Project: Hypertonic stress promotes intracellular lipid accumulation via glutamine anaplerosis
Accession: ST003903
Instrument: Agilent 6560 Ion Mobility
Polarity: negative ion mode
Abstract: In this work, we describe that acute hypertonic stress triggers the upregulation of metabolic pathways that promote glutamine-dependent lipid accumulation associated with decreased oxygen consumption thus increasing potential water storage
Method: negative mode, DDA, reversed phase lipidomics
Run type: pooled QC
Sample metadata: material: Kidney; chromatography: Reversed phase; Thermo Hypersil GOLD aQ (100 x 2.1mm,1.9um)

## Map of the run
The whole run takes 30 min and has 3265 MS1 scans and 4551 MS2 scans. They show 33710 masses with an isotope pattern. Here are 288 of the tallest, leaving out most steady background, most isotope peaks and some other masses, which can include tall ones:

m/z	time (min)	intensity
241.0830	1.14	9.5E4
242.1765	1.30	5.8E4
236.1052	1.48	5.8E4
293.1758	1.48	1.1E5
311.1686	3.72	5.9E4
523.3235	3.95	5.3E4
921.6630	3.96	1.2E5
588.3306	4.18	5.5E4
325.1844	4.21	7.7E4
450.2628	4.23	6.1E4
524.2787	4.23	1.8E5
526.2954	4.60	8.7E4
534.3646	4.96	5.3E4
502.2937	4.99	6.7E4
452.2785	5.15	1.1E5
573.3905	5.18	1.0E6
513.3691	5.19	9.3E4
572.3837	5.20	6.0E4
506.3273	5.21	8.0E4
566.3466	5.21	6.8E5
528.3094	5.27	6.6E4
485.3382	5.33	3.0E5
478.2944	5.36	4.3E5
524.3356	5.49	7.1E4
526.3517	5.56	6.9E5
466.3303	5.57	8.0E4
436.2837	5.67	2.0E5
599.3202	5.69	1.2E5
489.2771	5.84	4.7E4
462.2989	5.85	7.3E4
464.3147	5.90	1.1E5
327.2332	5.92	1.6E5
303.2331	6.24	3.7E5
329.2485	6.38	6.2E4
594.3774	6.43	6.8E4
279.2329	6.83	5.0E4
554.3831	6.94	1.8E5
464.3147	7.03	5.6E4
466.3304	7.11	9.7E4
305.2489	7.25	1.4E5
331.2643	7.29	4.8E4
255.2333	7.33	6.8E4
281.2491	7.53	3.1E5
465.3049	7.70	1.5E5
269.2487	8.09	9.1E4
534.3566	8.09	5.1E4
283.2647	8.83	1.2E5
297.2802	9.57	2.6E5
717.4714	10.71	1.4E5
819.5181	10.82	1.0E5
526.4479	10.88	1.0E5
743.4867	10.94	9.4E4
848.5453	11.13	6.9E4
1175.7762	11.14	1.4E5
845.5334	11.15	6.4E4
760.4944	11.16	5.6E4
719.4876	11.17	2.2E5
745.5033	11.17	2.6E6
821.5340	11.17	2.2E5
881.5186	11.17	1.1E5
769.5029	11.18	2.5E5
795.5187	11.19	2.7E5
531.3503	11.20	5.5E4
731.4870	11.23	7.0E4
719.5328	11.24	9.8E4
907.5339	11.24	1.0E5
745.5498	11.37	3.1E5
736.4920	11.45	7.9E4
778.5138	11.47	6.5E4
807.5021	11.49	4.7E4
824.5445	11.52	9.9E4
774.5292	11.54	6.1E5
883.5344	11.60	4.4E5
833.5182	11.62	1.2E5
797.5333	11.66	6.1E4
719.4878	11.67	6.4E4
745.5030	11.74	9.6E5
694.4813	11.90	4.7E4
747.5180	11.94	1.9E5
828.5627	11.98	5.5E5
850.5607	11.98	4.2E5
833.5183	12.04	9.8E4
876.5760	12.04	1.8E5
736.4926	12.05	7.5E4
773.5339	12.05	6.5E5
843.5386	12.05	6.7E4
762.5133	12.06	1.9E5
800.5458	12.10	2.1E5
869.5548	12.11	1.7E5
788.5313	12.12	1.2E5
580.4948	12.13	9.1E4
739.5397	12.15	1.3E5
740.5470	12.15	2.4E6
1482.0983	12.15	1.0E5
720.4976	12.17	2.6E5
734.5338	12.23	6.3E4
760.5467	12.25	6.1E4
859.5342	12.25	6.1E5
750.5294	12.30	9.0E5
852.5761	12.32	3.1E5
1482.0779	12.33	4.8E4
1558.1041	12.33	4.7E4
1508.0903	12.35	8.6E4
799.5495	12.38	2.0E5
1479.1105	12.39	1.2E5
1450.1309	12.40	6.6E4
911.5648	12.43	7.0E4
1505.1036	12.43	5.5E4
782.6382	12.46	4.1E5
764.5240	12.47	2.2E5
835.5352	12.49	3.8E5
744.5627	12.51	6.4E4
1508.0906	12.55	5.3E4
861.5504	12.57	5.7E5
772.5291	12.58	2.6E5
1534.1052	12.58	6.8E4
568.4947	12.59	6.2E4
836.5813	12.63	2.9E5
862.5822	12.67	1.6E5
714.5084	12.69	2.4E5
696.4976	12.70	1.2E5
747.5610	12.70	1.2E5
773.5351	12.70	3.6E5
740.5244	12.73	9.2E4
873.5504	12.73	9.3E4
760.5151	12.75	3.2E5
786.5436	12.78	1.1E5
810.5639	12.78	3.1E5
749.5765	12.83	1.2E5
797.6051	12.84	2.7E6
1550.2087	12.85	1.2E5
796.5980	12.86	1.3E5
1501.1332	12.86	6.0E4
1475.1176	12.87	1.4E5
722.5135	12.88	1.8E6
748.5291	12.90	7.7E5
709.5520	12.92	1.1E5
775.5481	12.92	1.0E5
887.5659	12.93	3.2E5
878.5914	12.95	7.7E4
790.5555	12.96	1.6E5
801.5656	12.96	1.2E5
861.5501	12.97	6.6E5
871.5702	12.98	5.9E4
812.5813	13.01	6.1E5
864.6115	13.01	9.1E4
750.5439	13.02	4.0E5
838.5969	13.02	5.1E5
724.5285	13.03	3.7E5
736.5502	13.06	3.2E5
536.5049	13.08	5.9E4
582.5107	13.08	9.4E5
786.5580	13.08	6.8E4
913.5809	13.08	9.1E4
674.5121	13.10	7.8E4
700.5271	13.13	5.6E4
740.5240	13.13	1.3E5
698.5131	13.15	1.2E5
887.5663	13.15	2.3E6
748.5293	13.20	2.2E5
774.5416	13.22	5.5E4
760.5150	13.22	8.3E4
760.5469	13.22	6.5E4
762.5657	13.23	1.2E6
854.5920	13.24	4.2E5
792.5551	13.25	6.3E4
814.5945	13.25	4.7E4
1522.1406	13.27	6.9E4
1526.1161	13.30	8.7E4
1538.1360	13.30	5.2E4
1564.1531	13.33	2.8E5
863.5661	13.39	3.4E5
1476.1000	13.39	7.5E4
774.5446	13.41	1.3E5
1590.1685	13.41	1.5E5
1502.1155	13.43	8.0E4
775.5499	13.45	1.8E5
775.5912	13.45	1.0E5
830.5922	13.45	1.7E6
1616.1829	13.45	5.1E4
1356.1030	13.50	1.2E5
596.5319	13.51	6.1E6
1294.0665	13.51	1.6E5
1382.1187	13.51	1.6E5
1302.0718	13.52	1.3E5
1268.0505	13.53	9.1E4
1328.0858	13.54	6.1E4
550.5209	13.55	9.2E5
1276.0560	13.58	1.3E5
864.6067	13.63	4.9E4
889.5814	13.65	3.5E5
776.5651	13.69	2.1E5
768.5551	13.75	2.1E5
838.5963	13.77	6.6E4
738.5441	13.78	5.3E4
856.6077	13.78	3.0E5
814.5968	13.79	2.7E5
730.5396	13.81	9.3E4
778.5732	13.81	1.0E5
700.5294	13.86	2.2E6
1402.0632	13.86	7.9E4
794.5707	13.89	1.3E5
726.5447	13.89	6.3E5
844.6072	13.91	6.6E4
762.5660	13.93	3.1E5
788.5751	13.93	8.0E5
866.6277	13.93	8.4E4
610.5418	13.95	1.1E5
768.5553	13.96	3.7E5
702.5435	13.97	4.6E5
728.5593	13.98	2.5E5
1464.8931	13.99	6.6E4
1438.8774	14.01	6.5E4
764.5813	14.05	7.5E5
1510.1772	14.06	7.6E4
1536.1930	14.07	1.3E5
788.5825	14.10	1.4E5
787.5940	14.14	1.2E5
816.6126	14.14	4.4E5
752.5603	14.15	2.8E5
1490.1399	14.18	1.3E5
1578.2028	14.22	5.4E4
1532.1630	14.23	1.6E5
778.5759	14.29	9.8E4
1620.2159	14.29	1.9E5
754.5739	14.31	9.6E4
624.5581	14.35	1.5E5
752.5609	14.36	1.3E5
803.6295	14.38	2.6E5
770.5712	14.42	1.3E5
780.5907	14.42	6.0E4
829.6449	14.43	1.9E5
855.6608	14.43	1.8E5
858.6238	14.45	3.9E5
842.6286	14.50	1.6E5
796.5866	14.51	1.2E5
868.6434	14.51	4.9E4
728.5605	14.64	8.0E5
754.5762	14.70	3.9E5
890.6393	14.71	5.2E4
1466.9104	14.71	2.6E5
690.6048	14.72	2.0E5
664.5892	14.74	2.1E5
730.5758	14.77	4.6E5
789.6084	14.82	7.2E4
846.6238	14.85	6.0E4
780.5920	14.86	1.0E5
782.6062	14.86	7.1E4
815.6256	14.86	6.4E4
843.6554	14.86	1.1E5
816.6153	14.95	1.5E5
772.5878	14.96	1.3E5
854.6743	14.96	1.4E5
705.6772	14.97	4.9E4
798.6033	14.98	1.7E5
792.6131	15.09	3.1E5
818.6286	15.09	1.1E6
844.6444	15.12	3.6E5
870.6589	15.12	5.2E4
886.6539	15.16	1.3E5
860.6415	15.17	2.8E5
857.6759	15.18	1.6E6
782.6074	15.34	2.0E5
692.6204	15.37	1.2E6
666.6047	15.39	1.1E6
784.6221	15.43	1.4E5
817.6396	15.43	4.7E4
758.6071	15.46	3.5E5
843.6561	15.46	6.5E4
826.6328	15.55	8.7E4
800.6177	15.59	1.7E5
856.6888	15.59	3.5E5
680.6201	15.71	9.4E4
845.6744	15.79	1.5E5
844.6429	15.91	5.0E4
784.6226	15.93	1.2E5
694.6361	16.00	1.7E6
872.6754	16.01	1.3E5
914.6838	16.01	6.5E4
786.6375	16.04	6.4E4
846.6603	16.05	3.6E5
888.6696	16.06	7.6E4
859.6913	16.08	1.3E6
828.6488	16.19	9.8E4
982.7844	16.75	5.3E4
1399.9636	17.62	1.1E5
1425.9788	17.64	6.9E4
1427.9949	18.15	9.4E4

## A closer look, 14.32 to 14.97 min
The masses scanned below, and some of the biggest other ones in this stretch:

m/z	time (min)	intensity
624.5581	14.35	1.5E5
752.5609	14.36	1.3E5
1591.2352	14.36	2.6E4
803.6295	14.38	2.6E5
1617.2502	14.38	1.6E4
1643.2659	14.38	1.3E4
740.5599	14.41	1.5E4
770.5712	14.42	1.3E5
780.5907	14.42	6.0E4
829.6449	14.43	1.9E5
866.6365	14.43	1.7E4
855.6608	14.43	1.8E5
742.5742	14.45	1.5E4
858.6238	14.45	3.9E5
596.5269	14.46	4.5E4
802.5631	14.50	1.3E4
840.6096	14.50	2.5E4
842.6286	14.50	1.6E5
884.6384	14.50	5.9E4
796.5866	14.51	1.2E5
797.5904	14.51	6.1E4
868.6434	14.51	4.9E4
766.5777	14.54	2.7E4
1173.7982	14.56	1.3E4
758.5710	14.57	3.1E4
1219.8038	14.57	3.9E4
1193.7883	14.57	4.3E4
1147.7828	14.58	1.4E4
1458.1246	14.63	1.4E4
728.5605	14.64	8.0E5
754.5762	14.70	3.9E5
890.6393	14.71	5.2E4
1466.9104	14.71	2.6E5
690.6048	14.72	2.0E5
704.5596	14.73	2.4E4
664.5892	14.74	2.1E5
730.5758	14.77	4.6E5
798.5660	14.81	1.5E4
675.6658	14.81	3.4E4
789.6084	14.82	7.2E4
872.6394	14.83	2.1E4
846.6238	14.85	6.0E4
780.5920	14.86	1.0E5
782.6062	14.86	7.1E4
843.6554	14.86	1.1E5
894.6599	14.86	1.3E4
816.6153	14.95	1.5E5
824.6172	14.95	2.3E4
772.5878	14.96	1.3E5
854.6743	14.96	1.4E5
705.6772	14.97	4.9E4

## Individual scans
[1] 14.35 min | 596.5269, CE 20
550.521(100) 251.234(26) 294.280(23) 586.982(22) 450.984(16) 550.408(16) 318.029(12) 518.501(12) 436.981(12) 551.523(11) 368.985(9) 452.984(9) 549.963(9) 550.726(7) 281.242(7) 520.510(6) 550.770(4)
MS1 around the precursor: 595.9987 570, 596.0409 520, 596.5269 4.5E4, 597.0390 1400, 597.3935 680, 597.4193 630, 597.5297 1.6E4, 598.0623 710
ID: The ion is C36H70NO5-.

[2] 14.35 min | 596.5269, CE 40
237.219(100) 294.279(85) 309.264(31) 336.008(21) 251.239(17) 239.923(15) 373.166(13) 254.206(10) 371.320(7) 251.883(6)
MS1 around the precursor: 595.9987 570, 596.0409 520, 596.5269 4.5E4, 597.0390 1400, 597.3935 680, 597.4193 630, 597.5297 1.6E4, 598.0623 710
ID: The ion is C36H70NO5-.

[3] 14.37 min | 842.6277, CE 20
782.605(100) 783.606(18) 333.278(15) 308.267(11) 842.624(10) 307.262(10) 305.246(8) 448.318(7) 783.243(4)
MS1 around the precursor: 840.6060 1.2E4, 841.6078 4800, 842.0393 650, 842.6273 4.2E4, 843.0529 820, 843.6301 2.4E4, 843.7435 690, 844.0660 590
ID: A weak lead: PE O-40:3, C45H86NO7P, [M+CH3COO]-. Estimated probability 0.68.
Assigned peaks: 307.262 C20H35O2- | 448.318 C23H47NO5P- | 782.605 C45H85NO7P- loss of C2H4O2 | 842.624 precursor

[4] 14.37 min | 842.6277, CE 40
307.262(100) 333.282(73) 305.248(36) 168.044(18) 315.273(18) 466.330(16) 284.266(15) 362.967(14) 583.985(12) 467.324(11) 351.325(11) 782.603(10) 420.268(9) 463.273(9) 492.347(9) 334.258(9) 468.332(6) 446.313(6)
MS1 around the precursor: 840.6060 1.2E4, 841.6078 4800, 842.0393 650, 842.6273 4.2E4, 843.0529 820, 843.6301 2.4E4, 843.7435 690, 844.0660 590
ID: Probably PC O-38:3, C46H88NO7P, as [M+HCOO]-. Estimated probability 0.75.
Assigned peaks: 168.044 C11H6NO- | 305.248 C20H33O2- | 307.262 C20H35O2- | 334.258 C17H36NO5- | 351.325 C23H43O2- | 420.268 C31H34N- | 466.330 C23H49NO6P- | 467.324 C26H45NO6-• | 468.332 C26H46NO6- | 782.603 C45H85NO7P- loss of C2H4O2

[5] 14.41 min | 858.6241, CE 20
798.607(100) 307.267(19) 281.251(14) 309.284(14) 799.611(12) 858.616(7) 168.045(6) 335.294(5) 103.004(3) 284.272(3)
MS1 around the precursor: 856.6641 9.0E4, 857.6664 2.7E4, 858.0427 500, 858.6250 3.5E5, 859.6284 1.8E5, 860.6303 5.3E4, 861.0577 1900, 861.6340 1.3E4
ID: The ion is C47H89NO10P-.

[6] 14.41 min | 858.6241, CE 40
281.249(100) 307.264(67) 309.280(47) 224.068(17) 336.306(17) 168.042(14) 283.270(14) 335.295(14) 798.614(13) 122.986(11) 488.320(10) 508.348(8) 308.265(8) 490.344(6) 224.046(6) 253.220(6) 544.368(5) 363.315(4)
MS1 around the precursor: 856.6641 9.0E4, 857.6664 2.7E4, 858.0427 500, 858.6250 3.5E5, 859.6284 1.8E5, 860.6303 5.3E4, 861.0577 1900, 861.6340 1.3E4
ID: The ion is C47H89NO10P-. This scan alone may not settle the call.

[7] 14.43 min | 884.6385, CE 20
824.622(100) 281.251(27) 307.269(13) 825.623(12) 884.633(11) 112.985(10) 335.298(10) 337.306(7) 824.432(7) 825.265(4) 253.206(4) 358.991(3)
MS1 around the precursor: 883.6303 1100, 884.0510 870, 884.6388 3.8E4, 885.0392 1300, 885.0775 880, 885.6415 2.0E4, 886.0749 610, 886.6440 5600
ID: The ion is C49H91NO10P-.

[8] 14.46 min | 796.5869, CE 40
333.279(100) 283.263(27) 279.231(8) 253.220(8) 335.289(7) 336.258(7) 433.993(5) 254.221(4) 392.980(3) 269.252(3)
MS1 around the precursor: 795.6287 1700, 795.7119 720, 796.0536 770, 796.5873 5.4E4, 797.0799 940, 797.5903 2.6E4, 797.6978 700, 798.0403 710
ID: Level 3: PE 18:0_22:3 | C45H84NO8P | [M-H]-.
Assigned peaks: 283.263 C18H35O2- | 333.279 C22H37O2-

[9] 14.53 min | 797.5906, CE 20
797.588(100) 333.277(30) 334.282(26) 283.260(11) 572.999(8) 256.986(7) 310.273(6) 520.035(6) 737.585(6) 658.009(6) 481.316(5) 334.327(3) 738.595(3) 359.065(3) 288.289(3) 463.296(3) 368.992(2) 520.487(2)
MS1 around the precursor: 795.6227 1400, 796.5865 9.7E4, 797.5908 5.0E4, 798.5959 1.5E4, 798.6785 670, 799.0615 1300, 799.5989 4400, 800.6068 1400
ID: The ion is C45H83NO8P-. The selected precursor is its M+1 isotope peak.

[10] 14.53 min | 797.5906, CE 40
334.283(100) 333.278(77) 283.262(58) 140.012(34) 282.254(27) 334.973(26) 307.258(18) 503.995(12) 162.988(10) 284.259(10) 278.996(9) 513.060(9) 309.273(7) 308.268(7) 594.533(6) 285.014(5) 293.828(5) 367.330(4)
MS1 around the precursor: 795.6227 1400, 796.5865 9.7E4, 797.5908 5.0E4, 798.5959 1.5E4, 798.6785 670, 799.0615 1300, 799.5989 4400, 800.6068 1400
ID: The ion is C45H83NO8P-. The selected precursor is its M+1 isotope peak.

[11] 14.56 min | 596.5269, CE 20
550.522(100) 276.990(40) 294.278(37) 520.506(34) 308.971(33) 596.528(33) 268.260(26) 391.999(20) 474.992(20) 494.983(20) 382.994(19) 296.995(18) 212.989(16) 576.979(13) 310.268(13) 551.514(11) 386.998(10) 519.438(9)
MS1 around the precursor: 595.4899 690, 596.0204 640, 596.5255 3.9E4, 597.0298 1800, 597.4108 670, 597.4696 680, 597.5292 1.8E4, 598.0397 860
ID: The ion is C36H70NO5-. Some main peaks are unassigned, so the spectrum may be mixed.

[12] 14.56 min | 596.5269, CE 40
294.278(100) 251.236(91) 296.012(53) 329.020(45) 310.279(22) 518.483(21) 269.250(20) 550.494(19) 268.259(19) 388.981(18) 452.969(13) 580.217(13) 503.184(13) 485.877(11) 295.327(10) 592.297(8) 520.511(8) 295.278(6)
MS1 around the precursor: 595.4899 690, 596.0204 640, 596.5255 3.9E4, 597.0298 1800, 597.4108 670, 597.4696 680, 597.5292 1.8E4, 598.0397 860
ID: The ion is C36H70NO5-. This scan alone may not settle the call.

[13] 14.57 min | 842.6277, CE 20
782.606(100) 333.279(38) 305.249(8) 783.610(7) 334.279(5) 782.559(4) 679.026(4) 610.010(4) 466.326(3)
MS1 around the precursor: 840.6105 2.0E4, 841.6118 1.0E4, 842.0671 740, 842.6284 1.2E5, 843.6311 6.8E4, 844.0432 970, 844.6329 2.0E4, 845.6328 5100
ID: A weak lead: PE O-40:3, C45H86NO7P, [M+CH3COO]-. Estimated probability 0.69.
Assigned peaks: 333.279 C22H37O2- | 782.606 C45H85NO7P- loss of C2H4O2

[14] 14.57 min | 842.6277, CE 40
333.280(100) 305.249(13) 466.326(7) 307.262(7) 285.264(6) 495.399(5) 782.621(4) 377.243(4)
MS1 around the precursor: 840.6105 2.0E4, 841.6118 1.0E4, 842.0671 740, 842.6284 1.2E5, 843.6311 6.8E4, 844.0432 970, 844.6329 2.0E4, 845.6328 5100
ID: A weak lead: PE O-40:3, C45H86NO7P, [M+CH3COO]-. This scan alone may not settle the call. Estimated probability 0.67.

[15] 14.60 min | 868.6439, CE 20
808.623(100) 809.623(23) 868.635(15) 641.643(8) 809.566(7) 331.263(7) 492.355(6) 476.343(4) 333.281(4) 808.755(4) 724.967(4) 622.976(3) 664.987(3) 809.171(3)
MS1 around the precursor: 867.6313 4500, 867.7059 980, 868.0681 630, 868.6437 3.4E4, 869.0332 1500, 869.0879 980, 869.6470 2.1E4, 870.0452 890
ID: A weak lead: PE O-42:4, C47H88NO7P, [M+CH3COO]-. Estimated probability 0.58.
Assigned peaks: 331.263 C22H35O2- | 641.643 C41H85O4- | 808.623 C47H87NO7P- loss of C2H4O2 | 809.566 C46H82O9P- loss of C3H9N | 868.635 precursor

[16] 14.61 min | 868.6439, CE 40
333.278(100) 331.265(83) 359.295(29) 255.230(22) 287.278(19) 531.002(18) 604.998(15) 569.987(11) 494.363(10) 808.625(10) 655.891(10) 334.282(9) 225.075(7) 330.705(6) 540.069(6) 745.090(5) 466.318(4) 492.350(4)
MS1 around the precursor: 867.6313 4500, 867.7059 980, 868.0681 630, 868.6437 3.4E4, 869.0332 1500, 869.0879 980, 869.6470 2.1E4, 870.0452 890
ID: Ion formula probably C49H91NO9P-. This scan alone may not settle the call.

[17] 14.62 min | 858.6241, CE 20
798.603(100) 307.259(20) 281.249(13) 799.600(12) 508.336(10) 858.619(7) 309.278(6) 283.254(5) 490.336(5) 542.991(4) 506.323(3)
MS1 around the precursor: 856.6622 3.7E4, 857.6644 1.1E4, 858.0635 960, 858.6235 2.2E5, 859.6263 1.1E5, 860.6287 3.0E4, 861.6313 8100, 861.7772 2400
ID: The ion is C47H89NO10P-. This scan alone may not settle the call.

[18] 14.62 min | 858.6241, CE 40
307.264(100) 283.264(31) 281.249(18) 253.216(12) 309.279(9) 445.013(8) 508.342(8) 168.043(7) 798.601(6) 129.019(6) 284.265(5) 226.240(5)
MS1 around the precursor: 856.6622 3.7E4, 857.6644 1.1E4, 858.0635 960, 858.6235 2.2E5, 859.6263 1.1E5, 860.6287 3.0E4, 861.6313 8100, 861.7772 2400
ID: Lipid: PC 18:0_20:2 (C46H88NO8P, [M+HCOO]-).
Assigned peaks: 129.019 C5H5O4- | 168.043 C4H11NO4P- | 253.216 C16H29O2- | 283.264 C18H35O2- | 307.264 C20H35O2- | 309.279 C20H37O2- | 798.601 C45H85NO8P- loss of C2H4O2

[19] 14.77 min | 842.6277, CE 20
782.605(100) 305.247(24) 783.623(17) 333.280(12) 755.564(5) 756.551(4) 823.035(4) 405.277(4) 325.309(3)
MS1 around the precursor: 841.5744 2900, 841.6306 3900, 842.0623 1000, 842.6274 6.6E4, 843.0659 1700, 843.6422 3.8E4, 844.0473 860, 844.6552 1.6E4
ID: A weak lead: PE O-40:3, C45H86NO7P, [M+CH3COO]-. Estimated probability 0.58.
Assigned peaks: 305.247 C20H33O2- | 333.280 C22H37O2- | 756.551 C42H79NO8P- loss of C5H10O | 782.605 C45H85NO7P- loss of C2H4O2 | 783.623 C46H88O7P- loss of CHNO2

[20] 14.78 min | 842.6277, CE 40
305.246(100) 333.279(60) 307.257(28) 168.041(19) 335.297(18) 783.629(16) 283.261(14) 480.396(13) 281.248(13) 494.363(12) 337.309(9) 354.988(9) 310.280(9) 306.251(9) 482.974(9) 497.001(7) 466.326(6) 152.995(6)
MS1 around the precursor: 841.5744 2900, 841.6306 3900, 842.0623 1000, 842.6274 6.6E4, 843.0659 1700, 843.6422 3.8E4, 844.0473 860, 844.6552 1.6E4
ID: Ion formula probably C47H89NO9P-. This scan alone may not settle the call.

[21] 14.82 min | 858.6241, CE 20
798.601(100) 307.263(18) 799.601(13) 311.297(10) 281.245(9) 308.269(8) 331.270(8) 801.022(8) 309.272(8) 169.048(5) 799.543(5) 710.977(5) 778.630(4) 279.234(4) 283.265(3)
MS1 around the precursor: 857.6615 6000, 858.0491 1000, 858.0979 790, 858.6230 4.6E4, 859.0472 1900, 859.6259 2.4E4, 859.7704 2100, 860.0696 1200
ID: C47H89NO10P-; most likely C46H88NO8P as [M+HCOO]-. No structure assigned. Estimated probability 0.92. Class: Glycerophospholipids. This scan alone may not settle the call.
Assigned peaks: 307.263 C20H35O2- | 798.601 C45H85NO8P- loss of C2H4O2

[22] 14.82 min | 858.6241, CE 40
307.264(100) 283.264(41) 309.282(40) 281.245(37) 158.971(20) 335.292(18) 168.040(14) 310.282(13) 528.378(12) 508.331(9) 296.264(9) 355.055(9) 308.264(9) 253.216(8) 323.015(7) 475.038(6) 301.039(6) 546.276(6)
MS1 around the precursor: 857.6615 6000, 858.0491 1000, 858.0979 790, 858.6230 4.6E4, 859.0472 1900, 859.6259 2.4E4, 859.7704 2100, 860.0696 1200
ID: A weak lead: PE 40:2, C45H86NO8P, [M+CH3COO]-. This ion alone may not settle the call. Estimated probability 0.51.
Assigned peaks: 158.971 C4H2NO4P-• | 253.216 C16H29O2- | 283.264 C18H35O2- | 307.264 C20H35O2- | 323.015 C10H12O10P-

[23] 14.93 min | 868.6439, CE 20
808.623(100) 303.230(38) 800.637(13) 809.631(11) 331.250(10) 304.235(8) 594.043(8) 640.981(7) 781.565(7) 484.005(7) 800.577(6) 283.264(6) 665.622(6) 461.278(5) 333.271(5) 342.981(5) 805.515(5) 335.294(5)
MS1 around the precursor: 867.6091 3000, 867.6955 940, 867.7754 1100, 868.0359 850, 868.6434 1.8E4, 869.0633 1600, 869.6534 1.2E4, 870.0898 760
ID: A weak lead: PE O-42:4, C47H88NO7P, [M+CH3COO]-. Estimated probability 0.65.
Assigned peaks: 283.264 C18H35O2- | 331.250 C21H33NO2-• | 335.294 C22H39O2- | 665.622 C46H81O2- | 800.577 C44H83NO9P- loss of C5H8 | 808.623 C47H87NO7P- loss of C2H4O2

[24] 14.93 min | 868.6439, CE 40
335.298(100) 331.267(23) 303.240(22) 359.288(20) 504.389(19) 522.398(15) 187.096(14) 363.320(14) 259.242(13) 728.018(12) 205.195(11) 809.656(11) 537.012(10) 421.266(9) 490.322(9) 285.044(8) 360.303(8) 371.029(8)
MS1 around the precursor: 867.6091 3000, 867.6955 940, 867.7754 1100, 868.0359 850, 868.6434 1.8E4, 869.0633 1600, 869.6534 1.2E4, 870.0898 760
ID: Ion formula probably C49H91NO9P-. This scan alone may not settle the call.

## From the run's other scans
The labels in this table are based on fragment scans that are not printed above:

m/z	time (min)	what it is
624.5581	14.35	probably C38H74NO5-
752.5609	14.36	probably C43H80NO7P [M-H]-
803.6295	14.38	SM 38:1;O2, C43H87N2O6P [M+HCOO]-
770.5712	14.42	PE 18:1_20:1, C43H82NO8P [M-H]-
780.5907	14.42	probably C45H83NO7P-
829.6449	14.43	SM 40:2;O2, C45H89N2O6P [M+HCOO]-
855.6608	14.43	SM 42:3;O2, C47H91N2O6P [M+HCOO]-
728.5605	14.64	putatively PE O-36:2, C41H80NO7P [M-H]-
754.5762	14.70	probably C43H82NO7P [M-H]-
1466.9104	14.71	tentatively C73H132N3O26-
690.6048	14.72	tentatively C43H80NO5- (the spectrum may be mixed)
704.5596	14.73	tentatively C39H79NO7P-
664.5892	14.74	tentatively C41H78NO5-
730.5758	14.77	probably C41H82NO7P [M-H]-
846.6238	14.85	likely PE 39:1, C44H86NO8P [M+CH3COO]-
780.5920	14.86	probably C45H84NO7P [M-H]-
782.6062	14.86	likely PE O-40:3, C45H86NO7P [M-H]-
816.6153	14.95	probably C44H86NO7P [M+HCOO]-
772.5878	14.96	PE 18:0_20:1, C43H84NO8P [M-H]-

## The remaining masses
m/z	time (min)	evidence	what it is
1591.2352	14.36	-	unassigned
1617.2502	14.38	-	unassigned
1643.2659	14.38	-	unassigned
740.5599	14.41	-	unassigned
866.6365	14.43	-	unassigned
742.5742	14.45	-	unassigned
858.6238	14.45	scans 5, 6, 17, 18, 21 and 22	PC 18:0_20:2, C46H88NO8P [M+HCOO]-
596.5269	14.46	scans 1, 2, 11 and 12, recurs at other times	probably C36H70NO5- (perhaps background, or a peak's tail)
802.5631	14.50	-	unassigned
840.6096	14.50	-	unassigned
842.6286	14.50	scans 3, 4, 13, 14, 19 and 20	likely PC O-38:3, C46H88NO7P [M+HCOO]-
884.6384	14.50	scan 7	probably C49H91NO10P-
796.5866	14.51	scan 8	PE 18:0_22:3, C45H84NO8P [M-H]-
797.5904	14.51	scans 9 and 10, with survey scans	probably an isotope peak of 796.5866
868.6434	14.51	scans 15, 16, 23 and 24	tentatively PE O-42:4, C47H88NO7P [M+CH3COO]-
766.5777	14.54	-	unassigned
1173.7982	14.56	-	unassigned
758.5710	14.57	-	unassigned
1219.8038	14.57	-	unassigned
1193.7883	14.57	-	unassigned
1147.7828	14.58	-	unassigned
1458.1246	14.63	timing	probably [2M-H]- of the molecule that gives 728.5605 (putatively PE O-36:2)
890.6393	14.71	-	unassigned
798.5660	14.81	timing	probably [M-H+HCOONa]- of the molecule that gives 730.5758 (C41H82NO7P)
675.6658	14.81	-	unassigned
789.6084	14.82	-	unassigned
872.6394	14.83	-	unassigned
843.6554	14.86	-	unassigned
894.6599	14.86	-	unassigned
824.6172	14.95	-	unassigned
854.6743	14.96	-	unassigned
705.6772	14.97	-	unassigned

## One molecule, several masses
- At 14.64 min, 2 masses probably come from one molecule, putatively PE O-36:2 (C41H80NO7P): 728.5605 [M-H]- and 1458.1246 [2M-H]-.
- At 14.77 min, 2 masses probably come from one molecule, C41H82NO7P: 730.5758 [M-H]- and 798.5660 [M-H+HCOONa]-.